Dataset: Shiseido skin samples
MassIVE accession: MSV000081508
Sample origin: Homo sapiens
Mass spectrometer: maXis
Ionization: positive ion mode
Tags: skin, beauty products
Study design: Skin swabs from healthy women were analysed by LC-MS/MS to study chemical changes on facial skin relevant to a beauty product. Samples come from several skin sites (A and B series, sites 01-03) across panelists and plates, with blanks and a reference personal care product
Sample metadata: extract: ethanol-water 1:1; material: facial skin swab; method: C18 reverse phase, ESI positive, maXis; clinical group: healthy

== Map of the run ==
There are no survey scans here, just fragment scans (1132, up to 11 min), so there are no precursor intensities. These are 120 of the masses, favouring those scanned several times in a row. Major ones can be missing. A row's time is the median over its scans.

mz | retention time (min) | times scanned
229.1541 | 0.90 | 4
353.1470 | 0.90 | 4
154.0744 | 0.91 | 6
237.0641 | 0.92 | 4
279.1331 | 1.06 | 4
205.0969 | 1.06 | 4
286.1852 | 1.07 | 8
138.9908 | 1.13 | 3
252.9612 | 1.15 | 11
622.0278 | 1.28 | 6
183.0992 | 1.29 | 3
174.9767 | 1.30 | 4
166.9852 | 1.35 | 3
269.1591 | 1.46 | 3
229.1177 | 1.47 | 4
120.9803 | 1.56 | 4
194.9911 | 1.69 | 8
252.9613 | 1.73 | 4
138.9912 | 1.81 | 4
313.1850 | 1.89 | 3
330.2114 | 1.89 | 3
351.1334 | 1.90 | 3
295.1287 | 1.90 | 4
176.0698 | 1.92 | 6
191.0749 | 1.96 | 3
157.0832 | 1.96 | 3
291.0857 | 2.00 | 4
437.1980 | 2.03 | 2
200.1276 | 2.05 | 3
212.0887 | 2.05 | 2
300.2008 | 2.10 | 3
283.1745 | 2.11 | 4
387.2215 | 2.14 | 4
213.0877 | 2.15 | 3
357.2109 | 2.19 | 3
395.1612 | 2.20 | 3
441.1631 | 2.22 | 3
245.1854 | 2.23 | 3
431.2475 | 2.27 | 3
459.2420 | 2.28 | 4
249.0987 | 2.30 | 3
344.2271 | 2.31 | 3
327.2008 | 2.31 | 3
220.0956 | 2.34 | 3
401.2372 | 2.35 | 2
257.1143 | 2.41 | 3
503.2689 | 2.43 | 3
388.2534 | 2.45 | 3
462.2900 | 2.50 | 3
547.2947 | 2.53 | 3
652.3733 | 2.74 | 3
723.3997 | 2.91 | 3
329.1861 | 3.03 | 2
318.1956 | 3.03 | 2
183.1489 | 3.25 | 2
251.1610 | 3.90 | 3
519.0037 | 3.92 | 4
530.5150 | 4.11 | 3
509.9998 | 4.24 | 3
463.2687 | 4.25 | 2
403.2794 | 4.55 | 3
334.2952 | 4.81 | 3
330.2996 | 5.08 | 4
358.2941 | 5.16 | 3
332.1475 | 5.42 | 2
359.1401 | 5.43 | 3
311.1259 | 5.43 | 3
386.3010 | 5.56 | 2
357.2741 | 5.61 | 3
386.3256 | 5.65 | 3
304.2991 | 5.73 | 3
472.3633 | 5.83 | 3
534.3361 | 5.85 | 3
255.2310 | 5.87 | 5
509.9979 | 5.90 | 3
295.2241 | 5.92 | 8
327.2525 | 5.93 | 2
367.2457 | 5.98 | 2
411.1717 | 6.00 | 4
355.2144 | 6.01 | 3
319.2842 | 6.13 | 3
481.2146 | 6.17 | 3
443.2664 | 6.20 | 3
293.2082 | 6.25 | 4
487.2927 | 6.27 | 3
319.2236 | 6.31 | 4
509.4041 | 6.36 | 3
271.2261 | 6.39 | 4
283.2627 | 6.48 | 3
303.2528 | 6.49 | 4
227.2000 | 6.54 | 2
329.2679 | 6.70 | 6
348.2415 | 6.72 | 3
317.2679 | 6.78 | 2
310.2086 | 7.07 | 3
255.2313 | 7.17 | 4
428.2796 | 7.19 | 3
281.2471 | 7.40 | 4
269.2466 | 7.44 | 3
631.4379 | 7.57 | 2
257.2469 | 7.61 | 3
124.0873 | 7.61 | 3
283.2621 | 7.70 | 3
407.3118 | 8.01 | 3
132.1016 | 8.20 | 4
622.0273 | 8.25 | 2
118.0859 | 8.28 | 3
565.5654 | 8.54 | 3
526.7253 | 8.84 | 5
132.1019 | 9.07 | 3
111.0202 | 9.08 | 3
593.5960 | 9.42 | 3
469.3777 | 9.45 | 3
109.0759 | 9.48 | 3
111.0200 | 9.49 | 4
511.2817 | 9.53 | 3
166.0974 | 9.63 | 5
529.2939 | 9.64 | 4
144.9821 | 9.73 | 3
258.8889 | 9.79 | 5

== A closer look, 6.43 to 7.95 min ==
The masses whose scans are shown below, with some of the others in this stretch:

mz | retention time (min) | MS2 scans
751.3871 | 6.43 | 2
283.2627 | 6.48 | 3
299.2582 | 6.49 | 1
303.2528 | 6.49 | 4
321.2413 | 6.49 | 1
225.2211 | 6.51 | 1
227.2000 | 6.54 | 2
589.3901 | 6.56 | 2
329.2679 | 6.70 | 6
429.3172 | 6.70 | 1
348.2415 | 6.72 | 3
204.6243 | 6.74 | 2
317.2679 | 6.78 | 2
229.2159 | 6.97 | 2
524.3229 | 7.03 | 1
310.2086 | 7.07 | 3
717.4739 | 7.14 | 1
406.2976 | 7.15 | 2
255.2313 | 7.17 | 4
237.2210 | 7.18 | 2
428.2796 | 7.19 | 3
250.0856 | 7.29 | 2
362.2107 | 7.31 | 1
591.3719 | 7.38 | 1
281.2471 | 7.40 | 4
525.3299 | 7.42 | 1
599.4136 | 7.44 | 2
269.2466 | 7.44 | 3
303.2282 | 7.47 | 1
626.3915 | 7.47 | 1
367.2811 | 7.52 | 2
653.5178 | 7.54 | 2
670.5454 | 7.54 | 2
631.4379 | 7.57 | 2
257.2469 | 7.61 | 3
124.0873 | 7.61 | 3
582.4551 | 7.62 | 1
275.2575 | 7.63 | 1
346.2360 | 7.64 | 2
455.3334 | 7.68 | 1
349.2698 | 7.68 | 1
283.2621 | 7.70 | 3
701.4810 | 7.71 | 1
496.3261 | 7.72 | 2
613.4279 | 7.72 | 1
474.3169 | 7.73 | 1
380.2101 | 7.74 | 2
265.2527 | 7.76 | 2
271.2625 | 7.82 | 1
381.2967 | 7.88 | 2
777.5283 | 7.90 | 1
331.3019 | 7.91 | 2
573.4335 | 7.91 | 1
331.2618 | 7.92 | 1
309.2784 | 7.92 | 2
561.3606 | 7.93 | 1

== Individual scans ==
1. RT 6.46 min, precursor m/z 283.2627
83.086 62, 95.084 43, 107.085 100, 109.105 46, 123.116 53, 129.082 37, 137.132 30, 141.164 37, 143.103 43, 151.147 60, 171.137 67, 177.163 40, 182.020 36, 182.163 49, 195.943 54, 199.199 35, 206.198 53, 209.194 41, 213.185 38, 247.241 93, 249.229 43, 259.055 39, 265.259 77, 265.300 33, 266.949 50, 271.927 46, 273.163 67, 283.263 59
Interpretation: Tentative composition C18H35O2+. Some main peaks are unassigned, so the spectrum may be mixed.

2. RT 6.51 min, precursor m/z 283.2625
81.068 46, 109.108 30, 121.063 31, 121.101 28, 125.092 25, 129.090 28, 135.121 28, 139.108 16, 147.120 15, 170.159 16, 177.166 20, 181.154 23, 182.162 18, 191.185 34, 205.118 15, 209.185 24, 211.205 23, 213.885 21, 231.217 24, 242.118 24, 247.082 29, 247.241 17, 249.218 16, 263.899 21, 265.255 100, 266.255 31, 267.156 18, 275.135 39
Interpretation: Tentative composition C18H35O2+. Some main peaks are unassigned, so the spectrum may be mixed.

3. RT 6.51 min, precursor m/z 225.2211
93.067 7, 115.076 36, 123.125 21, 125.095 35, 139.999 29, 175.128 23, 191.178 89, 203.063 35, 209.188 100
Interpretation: Tentative composition C15H29O+. (p = 0.54).
Peaks:
125.095 C8H13O+
191.178 C14H23+
209.188 C14H25O+

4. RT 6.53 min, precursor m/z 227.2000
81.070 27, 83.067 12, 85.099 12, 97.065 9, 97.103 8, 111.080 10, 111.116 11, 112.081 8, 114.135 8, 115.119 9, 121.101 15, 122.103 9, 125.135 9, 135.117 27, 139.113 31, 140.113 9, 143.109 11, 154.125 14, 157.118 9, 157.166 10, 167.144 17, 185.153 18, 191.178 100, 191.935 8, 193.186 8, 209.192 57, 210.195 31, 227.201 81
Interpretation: [M+H]+ of C14H26O2; a weak lead is delta-Tetradecalactone, CCCCCCCCCC1CCCC(=O)O1 or something close to it. (p = 0.50).
Structure candidates for C14H26O2 [M+H]+, most likely first:
delta-Tetradecalactone, CCCCCCCCCC1CCCC(=O)O1 0.36
gamma-Tetradecalactone, CCCCCCCCCCC1CCC(=O)O1 0.07
8-heptyloxocan-2-one, CCCCCCCC1CCCCCC(=O)O1 0.04
something else 0.53
Peaks:
81.070 C6H9+
97.065 C6H9O+
97.103 C7H13+
111.080 C7H11O+
111.116 C8H15+
121.101 C9H13+
139.113 C9H15O+
143.109 C8H15O2+
167.144 C11H19O+
185.153 C11H21O2+
191.178 C14H23+
209.192 C14H25O+
227.201 C14H27O2+ (precursor)

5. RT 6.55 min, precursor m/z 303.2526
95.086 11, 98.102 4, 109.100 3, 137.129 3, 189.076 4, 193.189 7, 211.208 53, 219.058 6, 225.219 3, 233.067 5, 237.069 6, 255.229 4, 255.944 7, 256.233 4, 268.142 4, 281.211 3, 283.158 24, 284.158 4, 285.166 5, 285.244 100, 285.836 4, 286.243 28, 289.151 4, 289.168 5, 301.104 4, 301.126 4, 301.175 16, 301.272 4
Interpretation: Likely the lipid MG 14:0 (C17H34O4, [M+H]+). (p = 0.88).
Peaks:
95.086 C7H11+
211.208 C14H27O+
285.244 C17H33O3+

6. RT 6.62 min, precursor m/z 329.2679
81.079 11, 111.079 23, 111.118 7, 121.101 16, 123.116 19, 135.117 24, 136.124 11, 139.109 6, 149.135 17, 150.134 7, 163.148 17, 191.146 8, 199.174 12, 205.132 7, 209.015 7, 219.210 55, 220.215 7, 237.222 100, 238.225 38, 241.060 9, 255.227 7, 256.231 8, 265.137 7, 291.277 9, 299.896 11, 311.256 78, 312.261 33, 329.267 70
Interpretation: Likely the lipid MG 16:1 (C19H36O4, [M+H]+). (p = 0.74).
Peaks:
111.079 C7H11O+
111.118 C8H15+
121.101 C9H13+
123.116 C9H15+
135.117 C10H15+
163.148 C12H19+
219.210 C16H27+
237.222 C16H29O+
311.256 C19H35O3+
329.267 C19H37O4+ (precursor)

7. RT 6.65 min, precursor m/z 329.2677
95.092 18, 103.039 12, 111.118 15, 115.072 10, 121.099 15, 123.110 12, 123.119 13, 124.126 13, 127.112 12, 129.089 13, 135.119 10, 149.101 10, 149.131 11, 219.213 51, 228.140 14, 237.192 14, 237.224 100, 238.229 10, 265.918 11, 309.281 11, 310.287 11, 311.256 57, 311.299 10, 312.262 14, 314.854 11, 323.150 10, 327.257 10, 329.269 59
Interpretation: Likely formula C19H36O4 ([M+H]+, ion C19H37O4+). (p = 0.71).
Peaks:
103.039 C4H7O3+
111.118 C8H15+
127.112 C8H15O+
129.089 C7H13O2+
135.119 C10H15+
149.131 C11H17+
219.213 C16H27+
237.224 C16H29O+
311.256 C19H35O3+
329.269 C19H37O4+ (precursor)

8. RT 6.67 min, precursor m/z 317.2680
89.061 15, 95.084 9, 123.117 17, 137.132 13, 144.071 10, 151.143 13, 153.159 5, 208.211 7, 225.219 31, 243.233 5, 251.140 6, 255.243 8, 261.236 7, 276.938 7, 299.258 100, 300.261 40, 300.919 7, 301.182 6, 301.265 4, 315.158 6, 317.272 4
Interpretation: Likely formula C18H36O4 ([M+H]+, ion C18H37O4+). A better scan would help confirm this. (p = 0.91).
Peaks:
123.117 C9H15+
137.132 C10H17+
225.219 C15H29O+
243.233 C15H31O2+
299.258 C18H35O3+
317.272 C18H37O4+ (precursor)

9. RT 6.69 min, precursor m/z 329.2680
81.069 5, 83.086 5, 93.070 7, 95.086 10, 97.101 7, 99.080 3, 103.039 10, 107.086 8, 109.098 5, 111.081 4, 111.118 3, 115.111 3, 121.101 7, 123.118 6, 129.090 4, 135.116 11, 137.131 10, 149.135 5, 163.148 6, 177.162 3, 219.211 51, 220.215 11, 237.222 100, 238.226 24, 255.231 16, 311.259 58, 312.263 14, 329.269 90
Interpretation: Likely the lipid MG 16:1 (C19H36O4, [M+H]+). (p = 0.77).
Peaks:
81.069 C6H9+
83.086 C6H11+
93.070 C7H9+
95.086 C7H11+
97.101 C7H13+
103.039 C4H7O3+
107.086 C8H11+
121.101 C9H13+
123.118 C9H15+
135.116 C10H15+
137.131 C10H17+
163.148 C12H19+
219.211 C16H27+
237.222 C16H29O+
255.231 C16H31O2+
311.259 C19H35O3+
329.269 C19H37O4+ (precursor)

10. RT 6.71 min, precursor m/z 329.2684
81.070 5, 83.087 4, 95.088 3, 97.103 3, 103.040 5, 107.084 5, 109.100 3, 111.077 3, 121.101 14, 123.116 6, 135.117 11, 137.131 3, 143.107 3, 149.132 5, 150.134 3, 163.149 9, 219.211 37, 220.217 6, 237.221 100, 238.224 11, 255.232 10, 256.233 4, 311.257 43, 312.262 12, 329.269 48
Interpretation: Likely the lipid MG 16:1 (C19H36O4, [M+H]+). (p = 0.77).
Peaks:
81.070 C6H9+
83.087 C6H11+
103.040 C4H7O3+
107.084 C8H11+
121.101 C9H13+
123.116 C9H15+
135.117 C10H15+
149.132 C11H17+
163.149 C12H19+
219.211 C16H27+
237.221 C16H29O+
255.232 C16H31O2+
311.257 C19H35O3+
329.269 C19H37O4+ (precursor)

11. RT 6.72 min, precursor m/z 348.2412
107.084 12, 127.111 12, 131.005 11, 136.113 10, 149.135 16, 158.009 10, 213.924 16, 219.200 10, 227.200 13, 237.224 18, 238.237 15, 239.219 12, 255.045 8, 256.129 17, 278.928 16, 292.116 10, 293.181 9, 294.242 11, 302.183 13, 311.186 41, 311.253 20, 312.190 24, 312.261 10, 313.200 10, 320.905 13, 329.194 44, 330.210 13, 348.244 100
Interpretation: Mass differences fit C5H7NO3 to 219.200. Fragments with one fitting formula: 136.113 C9H14N+.

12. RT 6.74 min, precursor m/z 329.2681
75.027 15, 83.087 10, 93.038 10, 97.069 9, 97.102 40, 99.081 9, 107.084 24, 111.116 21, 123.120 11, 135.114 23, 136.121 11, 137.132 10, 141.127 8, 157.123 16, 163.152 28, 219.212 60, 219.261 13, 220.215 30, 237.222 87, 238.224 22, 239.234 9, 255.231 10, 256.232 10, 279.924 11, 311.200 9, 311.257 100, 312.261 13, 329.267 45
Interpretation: Tentatively the lipid MG 16:1 (C19H36O4, [M+H]+). (p = 0.60).
Peaks:
83.087 C6H11+
97.102 C7H13+
99.081 C6H11O+
107.084 C8H11+
111.116 C8H15+
137.132 C10H17+
141.127 C9H17O+
157.123 C9H17O2+
219.212 C16H27+
237.222 C16H29O+
239.234 C16H31O+
255.231 C16H31O2+
311.257 C19H35O3+
329.267 C19H37O4+ (precursor)

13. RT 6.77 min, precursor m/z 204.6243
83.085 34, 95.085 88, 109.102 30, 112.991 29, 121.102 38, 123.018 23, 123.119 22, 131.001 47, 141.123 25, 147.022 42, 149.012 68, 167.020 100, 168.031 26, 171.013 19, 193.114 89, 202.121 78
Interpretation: Not annotated.

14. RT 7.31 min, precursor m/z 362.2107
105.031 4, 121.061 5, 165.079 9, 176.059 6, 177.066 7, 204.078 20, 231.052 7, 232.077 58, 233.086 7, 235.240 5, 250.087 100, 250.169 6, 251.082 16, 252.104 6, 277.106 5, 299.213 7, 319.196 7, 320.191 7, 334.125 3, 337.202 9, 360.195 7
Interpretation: [M+H]+ of C24H27NO2, probably Octocrylene, CCCCC(CC)COC(=O)C(C#N)=C(c1ccccc1)c1ccccc1. (p = 0.76).
Structure candidates for C24H27NO2 [M+H]+, most likely first:
Octocrylene, CCCCC(CC)COC(=O)C(C#N)=C(c1ccccc1)c1ccccc1 0.76
something else 0.24
Peaks:
232.077 C16H10NO+ from *C(=O)C(C#N)=C(c1ccccc1)c1ccccc1
250.087 C16H12NO2+ from *OC(=O)C(C#N)=C(c1ccccc1)c1ccccc1
252.104 C16H14NO2+

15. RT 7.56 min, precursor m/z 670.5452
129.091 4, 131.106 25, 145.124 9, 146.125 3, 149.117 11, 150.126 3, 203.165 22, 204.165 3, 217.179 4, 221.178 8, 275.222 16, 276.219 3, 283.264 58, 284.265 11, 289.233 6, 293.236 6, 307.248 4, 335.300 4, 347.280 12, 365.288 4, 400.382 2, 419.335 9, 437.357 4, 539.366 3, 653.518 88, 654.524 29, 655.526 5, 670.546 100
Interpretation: Mass differences fit NH3 to 653.518. Fragments with one fitting formula: 149.117 C7H17O3+.

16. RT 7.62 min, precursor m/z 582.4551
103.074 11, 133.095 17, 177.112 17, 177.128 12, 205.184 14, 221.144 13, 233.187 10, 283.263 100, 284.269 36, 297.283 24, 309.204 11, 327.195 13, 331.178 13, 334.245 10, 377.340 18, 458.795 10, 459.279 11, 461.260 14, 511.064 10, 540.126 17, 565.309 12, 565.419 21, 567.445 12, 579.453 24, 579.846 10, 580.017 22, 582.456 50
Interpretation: The ion is C30H64NO9+. A better scan would help confirm this.

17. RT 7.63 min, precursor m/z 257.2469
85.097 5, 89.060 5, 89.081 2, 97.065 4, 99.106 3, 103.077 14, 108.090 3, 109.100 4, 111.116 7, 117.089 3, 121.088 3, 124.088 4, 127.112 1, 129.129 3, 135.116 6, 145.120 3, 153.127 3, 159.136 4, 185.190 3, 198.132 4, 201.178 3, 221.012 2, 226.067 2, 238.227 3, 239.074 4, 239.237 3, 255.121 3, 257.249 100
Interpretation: The ion is C16H33O2+.

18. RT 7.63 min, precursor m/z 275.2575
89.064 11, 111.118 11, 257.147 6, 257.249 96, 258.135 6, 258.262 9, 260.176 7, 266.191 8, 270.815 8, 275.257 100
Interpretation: Likely formula C16H34O3 ([M+H]+, ion C16H35O3+). A better scan would help confirm this. (p = 0.80).
Peaks:
111.118 C8H15+
257.249 C16H33O2+
275.257 C16H35O3+ (precursor)

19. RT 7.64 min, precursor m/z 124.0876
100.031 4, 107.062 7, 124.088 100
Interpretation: Likely formula C6H9N3 ([M+H]+, ion C6H10N3+). A better scan would help confirm this. (p = 0.83).
Structure candidates for C6H9N3 [M+H]+, most likely first:
2-amino-4,6-dimethylpyrimidine, Cc1cc(C)nc(N)n1 0.31
benzene-1,3,5-triamine, Nc1cc(N)cc(N)c1 0.09
2,5-dimethylpyrimidin-4-amine, Cc1ncc(C)c(N)n1 0.05
something else 0.55
Peaks:
107.062 C6H7N2+
124.088 C6H10N3+ (precursor)

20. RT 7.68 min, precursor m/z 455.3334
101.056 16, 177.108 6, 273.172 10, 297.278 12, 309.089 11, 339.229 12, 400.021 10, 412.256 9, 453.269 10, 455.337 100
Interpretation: The ion is C24H48NaO6+. This ion alone may not settle the call.

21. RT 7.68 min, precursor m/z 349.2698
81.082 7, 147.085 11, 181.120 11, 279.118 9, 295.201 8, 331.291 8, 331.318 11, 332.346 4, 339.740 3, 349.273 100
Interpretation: Tentative composition C20H38NaO3+. This ion alone may not settle the call.

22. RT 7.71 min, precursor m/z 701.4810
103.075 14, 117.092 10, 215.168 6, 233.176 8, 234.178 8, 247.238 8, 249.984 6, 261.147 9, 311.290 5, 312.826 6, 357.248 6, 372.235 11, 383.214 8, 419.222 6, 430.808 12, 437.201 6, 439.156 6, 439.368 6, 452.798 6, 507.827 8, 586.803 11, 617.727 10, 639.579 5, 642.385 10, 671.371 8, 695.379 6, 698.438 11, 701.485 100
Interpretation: Tentative composition C36H70NaO11+. This ion alone may not settle the call.

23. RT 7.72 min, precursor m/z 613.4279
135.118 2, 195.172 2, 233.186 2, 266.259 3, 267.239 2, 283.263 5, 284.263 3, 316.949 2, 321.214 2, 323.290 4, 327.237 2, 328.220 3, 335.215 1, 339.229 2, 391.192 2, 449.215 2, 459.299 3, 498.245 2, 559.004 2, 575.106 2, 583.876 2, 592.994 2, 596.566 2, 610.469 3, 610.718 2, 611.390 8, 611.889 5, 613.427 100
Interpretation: Tentative composition C32H62NaO9+. This ion alone may not settle the call.

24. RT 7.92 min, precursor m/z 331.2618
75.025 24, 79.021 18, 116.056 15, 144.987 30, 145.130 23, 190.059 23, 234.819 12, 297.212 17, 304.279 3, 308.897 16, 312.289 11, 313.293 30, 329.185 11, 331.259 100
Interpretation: Tentative composition C20H36NaO2+. This ion alone may not settle the call. Some main peaks are unassigned, so the spectrum may be mixed.

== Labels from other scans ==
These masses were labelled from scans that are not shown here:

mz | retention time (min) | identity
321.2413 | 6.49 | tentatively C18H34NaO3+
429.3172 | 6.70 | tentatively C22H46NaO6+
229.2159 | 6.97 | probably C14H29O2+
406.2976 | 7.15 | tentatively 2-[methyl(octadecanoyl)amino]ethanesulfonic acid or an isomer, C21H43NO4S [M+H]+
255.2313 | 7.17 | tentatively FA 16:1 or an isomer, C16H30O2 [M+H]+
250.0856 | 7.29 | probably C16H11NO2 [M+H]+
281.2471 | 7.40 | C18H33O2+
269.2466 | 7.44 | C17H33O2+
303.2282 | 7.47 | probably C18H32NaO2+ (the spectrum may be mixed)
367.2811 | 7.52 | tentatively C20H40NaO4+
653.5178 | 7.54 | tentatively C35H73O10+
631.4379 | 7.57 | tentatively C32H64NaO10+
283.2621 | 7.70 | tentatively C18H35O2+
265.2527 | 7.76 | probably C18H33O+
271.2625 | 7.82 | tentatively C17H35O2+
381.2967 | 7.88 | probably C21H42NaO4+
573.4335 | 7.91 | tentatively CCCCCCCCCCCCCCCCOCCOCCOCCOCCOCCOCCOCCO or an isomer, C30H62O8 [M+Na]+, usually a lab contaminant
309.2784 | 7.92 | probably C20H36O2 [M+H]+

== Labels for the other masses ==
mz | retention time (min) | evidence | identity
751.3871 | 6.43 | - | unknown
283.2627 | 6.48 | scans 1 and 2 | tentatively C18H35O2+ (the spectrum may be mixed)
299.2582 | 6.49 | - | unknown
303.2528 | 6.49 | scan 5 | likely MG 14:0, C17H34O4 [M+H]+
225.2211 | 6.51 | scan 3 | tentatively C15H29O+
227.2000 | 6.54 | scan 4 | tentatively delta-Tetradecalactone or an isomer, C14H26O2 [M+H]+
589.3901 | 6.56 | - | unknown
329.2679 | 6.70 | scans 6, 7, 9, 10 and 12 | likely MG 16:1, C19H36O4 [M+H]+
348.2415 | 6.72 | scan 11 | unknown
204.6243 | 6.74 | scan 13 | unknown
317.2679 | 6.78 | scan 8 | probably C18H36O4 [M+H]+
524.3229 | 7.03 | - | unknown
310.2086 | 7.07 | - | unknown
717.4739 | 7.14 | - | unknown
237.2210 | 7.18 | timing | probably [M+H-H2O]+ of the molecule that gives 255.2313 (tentatively FA 16:1 or an isomer)
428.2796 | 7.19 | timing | probably [M+Na]+ of the molecule that gives 406.2976 (C21H43NO4S)
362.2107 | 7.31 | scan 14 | likely Octocrylene, C24H27NO2 [M+H]+, usually a lab contaminant
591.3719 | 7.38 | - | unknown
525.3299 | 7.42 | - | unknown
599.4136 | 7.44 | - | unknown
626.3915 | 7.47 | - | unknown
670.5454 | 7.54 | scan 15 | unknown
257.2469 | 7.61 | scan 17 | probably C16H33O2+
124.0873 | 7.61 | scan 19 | probably C6H9N3 [M+H]+
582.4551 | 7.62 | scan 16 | probably C30H64NO9+
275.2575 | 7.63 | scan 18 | probably C16H34O3 [M+H]+
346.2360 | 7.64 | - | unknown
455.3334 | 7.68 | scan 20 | probably C24H48NaO6+
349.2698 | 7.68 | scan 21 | tentatively C20H38NaO3+
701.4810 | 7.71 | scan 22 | tentatively C36H70NaO11+
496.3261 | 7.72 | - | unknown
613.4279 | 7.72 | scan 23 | tentatively C32H62NaO9+
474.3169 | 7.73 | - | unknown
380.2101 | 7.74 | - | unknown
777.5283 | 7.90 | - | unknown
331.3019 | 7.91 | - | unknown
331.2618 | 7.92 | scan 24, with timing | probably [M+Na]+ of the molecule that gives 309.2784 (C20H36O2)
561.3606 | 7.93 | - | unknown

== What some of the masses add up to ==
- At 7.15 min, 2 masses probably come from one molecule, tentatively 2-[methyl(octadecanoyl)amino]ethanesulfonic acid or an isomer (C21H43NO4S): 406.2976 [M+H]+ and 428.2796 [M+Na]+.
- At 7.17 min, 2 masses probably come from one molecule, tentatively FA 16:1 or an isomer (C16H30O2): 255.2313 [M+H]+ and 237.2210 [M+H-H2O]+.
- At 7.92 min, 2 masses probably come from one molecule, C20H36O2: 309.2784 [M+H]+ and 331.2618 [M+Na]+.